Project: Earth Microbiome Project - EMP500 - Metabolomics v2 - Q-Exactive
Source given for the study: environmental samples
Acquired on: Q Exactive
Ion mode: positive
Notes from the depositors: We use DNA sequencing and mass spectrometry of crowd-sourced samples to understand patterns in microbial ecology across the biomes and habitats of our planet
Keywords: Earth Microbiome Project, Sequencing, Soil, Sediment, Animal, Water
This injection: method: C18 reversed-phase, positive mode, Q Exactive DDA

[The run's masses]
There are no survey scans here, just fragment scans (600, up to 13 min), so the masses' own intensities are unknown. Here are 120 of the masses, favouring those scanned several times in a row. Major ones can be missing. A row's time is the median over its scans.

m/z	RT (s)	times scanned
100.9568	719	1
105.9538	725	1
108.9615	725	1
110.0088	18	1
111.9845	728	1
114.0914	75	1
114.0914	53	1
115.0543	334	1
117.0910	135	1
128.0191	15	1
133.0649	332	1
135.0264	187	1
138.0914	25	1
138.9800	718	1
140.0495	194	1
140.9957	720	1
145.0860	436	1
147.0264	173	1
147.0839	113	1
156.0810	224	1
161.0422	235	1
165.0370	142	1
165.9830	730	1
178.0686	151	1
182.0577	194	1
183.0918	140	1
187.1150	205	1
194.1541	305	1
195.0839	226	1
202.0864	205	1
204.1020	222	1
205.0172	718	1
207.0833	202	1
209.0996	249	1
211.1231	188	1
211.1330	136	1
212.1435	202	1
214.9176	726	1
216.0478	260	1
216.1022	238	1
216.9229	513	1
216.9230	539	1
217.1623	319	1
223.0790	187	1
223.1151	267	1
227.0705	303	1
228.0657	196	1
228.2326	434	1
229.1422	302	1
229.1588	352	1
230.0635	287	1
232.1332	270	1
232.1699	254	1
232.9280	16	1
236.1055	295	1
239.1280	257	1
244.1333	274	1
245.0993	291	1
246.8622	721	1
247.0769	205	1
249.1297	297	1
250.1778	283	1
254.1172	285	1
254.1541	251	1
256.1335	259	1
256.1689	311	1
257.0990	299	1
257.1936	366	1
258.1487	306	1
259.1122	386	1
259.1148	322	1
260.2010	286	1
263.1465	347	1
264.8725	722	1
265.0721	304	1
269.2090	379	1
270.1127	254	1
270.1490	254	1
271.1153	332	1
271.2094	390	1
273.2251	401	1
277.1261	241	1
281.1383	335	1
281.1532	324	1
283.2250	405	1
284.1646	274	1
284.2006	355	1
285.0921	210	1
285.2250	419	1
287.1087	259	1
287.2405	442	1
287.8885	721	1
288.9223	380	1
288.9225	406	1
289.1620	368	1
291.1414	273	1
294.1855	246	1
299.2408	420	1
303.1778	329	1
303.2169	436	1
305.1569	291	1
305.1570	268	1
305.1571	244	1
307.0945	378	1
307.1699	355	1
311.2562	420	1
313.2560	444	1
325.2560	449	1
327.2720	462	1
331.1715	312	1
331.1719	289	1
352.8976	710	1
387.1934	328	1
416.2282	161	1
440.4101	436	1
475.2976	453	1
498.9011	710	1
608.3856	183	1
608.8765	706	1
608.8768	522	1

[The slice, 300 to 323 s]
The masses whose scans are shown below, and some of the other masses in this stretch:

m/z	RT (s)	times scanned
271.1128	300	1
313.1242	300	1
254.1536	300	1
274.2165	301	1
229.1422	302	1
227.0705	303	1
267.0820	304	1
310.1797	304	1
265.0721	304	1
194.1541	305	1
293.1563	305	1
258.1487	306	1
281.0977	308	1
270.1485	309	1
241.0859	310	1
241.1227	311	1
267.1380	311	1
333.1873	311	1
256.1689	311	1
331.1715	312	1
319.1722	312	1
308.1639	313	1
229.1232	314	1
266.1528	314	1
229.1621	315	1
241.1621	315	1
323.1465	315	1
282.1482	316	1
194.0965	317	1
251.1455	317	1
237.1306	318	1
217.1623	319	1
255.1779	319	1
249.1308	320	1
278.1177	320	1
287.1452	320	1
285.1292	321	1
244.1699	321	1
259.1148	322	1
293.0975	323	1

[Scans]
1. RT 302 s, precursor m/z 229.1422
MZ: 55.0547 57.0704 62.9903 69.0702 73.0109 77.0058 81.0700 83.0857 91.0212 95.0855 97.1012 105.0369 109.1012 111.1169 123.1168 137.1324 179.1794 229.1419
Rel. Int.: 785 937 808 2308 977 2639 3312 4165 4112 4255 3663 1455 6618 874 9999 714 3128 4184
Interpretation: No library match. No confident formula. Small ions: 123.1168 C9H15+, 109.1012 C8H13+, 97.1012 C7H13+, 95.0855 C7H11+, 83.0857 C6H11+.

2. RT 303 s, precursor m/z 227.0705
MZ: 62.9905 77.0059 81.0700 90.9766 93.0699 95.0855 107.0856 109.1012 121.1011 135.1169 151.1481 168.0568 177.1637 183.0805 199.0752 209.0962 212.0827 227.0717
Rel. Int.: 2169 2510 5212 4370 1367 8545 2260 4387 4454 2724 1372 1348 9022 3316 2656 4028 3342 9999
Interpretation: Likely formula C14H10O3 ([M+H]+, ion C14H11O3+).

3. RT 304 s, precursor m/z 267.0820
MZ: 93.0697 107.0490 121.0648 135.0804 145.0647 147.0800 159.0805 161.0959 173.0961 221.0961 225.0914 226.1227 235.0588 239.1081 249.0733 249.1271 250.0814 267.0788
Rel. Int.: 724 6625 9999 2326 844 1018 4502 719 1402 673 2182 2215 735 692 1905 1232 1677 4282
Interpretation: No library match. No confident formula. Small ions: 135.0804 C9H11O+, 121.0648 C8H9O+, 107.0490 C7H7O+, 93.0697 C7H9+.

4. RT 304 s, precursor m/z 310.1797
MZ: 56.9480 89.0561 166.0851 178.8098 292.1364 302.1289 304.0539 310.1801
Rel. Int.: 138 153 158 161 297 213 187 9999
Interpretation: Tentative composition C20H24NO2+. This scan alone may not settle the call.

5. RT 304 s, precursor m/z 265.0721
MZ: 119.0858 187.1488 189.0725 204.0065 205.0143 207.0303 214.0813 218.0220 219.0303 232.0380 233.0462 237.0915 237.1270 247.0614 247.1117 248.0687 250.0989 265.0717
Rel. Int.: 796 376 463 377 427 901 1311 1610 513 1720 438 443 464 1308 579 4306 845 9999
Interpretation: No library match. Formula candidates: C14H17OS2+ 0.62. Losses from the precursor: H2O to 247.0614, CH4O to 233.0462, C2H6O to 219.0303. Small ions: 119.0858 C9H11+.

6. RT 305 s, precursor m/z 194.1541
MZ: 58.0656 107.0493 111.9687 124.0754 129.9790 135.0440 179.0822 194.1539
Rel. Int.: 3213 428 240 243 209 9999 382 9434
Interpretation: Tentative composition C12H20NO+. This ion alone may not settle the call.

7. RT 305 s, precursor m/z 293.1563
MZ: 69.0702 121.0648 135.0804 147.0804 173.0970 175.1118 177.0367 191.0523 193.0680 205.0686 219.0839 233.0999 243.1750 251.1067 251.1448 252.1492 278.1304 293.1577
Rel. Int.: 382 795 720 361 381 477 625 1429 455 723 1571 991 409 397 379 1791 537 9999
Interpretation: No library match. No confident formula. Losses from the precursor: C2H2O to 251.1448. Small ions: 135.0804 C9H11O+, 121.0648 C8H9O+, 69.0702 C5H9+.

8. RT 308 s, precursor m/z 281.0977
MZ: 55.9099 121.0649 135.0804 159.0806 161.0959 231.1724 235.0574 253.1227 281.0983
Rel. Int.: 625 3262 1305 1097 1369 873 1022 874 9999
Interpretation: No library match. No confident formula. Small ions: 135.0804 C9H11O+, 121.0649 C8H9O+.

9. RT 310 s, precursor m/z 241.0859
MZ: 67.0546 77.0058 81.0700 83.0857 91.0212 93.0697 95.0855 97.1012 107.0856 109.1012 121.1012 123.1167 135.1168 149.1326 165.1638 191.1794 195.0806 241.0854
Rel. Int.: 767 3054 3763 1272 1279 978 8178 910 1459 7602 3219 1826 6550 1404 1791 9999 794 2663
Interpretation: Tentative composition C15H13O3+. This scan alone may not settle the call.

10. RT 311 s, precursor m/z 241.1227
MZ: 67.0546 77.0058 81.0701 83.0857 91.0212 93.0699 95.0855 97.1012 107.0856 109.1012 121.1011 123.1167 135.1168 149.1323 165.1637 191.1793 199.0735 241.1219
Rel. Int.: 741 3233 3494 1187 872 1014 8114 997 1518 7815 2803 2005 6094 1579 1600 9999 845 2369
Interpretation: Tentative composition C16H17O2+.

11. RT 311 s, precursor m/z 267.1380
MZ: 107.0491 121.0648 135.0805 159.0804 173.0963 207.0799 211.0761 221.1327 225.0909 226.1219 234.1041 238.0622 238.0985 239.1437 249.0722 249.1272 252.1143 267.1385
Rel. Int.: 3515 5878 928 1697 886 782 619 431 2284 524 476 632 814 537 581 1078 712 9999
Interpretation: The ion is C18H19O2+.

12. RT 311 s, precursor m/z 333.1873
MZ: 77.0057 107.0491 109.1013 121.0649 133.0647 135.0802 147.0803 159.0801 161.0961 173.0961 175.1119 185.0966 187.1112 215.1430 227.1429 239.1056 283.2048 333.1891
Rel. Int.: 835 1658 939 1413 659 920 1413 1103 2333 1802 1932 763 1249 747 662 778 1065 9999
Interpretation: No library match. No confident formula. Small ions: 147.0803 C10H11O+, 135.0802 C9H11O+, 121.0649 C8H9O+, 109.1013 C8H13+, 107.0491 C7H7O+.

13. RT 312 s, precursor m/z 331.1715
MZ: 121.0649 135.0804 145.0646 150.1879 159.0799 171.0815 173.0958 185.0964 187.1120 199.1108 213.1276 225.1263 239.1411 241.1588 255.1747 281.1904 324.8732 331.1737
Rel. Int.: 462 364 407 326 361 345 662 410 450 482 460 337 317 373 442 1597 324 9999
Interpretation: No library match. No confident formula. Small ions: 173.0958 C12H13O+, 145.0646 C10H9O+, 135.0804 C9H11O+, 121.0649 C8H9O+.

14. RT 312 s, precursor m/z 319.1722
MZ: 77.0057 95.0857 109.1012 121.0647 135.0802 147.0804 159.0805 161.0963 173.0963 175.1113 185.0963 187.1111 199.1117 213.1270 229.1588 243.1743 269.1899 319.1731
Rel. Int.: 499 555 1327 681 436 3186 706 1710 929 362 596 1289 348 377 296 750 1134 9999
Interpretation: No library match. No confident formula. Small ions: 135.0802 C9H11O+, 121.0647 C8H9O+, 109.1012 C8H13+, 95.0857 C7H11+.

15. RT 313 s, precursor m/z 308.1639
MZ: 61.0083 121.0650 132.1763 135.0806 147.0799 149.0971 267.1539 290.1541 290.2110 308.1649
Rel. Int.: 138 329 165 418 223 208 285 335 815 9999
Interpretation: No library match. No confident formula. Losses from the precursor: H2O to 290.1541. Small ions: 135.0806 C9H11O+, 121.0650 C8H9O+.

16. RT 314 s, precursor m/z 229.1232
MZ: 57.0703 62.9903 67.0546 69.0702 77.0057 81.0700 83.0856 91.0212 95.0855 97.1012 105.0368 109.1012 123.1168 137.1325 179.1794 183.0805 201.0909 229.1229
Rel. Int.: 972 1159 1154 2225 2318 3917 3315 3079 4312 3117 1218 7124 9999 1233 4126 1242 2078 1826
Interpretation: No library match. No confident formula. Losses from the precursor: C2H4 to 201.0909, C2H6O to 183.0805. Small ions: 123.1168 C9H15+, 109.1012 C8H13+, 95.0855 C7H11+, 83.0856 C6H11+, 81.0700 C6H9+.

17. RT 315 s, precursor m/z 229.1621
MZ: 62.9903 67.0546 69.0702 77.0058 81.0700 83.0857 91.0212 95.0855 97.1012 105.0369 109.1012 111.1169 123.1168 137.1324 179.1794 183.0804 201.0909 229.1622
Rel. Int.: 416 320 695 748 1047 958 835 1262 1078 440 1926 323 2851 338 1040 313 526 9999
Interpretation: Likely formula C13H24OS ([M+H]+, ion C13H25OS+).

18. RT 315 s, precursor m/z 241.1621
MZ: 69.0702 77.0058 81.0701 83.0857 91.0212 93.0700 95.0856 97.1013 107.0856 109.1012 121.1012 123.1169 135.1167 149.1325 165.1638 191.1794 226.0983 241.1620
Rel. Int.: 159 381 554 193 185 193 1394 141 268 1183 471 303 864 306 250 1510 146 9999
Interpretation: Likely formula C14H24OS ([M+H]+, ion C14H25OS+).

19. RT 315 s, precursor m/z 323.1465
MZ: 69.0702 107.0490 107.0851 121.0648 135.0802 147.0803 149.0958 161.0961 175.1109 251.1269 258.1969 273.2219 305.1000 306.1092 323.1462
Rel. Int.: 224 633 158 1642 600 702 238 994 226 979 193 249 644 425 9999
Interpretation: Tentative composition C15H24NaO6+. This scan alone may not settle the call.

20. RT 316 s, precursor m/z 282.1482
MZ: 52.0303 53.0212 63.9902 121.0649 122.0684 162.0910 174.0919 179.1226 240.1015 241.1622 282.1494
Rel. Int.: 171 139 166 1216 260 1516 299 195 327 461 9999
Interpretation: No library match. No confident formula. Losses from the precursor: C3H6 to 240.1015. Small ions: 121.0649 C8H9O+.

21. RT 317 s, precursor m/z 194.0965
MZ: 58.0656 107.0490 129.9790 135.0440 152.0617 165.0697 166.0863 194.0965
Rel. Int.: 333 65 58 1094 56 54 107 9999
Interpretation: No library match. No confident formula. Small ions: 58.0656 C3H8N+.

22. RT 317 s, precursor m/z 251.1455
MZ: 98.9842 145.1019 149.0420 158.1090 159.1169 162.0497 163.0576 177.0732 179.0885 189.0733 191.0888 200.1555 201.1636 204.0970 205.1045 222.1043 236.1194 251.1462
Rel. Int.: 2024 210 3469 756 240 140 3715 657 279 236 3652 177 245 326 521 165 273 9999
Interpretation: The ion is C15H23OS+.

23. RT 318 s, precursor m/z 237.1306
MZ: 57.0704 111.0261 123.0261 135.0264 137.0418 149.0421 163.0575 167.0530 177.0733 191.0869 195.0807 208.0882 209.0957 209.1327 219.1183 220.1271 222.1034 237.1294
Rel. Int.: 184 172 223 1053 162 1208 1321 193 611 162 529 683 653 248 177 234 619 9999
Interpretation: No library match. Formula candidates: C14H21OS+ 0.67. Small ions: 57.0704 C4H9+.

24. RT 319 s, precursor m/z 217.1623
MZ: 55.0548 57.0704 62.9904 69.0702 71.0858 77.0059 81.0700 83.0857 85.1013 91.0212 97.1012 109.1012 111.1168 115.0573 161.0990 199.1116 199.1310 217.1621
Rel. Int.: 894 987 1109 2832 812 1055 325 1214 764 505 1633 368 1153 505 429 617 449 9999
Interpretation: Likely formula C12H24OS ([M+H]+, ion C12H25OS+).
Structure candidates for C12H24OS [M+H]+, most likely first: CCCCCCCCCCCC=S=O (in silico): 10%; not listed: 90%

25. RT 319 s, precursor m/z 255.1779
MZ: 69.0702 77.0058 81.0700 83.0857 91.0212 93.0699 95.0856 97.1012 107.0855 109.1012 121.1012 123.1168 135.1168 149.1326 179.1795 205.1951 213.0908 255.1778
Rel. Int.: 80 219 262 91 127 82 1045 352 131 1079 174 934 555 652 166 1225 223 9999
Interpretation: Tentative composition C15H27OS+.

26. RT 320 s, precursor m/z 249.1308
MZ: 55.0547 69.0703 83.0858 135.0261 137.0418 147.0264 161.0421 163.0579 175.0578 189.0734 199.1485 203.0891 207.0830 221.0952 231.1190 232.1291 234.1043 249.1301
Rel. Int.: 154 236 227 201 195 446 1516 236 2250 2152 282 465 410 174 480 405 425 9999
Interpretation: The ion is C15H21OS+.

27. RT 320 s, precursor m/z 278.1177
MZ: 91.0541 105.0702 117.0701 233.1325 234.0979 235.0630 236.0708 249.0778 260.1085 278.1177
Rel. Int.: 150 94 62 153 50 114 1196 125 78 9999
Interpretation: The ion is C18H16NO2+.
Structure candidates for C18H15NO2 [M+H]+, most likely first: CCCc1c(O)c2cccc3c4ccccc4n(c1=O)c23: 4%; 9-hydroxy-5-propylindeno[1,2-b]indol-10-one, CCCn1c2c(c3c(O)cccc31)C(=O)c1ccccc1-2: 4%; 6-hex-1-ynylbenzo[de]isoquinoline-1,3-dione, CCCCC#Cc1ccc2c3c(cccc13)C(=O)NC2=O: 4%; not listed: 88%

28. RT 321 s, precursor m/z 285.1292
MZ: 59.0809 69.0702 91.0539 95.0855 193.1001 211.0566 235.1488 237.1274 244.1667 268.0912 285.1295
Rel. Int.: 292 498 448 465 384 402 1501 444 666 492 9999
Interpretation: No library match. No confident formula. Small ions: 95.0855 C7H11+, 91.0539 C7H7+, 69.0702 C5H9+. Possible markers: 91.0539 (benzyl or tropylium).

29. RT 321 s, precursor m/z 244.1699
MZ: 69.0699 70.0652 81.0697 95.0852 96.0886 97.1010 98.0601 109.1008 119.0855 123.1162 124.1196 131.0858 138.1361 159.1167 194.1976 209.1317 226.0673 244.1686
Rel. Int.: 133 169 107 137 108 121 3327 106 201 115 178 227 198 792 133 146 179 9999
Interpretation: Tentative composition C16H22NO+.

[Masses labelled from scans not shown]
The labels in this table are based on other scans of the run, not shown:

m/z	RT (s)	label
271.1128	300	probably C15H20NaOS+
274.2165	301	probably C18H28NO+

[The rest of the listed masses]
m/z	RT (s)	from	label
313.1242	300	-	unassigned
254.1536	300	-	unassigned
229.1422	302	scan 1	unassigned
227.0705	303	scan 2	probably C14H10O3 [M+H]+
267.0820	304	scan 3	unassigned
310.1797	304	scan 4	tentatively C20H24NO2+
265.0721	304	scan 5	unassigned
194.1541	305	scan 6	tentatively C12H20NO+
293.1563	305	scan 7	unassigned
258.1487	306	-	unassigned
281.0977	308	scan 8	unassigned
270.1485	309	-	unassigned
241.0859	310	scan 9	tentatively C15H13O3+
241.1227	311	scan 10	tentatively C16H17O2+
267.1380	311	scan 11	C18H19O2+
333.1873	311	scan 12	unassigned
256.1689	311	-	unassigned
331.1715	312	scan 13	unassigned
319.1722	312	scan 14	unassigned
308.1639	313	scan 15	unassigned
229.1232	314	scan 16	unassigned
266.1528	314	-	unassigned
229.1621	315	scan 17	probably C13H24OS [M+H]+
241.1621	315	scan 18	probably C14H24OS [M+H]+
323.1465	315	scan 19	tentatively C15H24NaO6+
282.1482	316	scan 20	unassigned
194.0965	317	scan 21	unassigned
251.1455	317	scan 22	C15H23OS+
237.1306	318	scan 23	unassigned
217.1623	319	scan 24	probably C12H24OS [M+H]+
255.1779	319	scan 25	tentatively C15H27OS+
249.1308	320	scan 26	C15H21OS+
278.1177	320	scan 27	C18H16NO2+
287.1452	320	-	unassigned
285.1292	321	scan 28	unassigned
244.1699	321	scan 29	tentatively C16H22NO+
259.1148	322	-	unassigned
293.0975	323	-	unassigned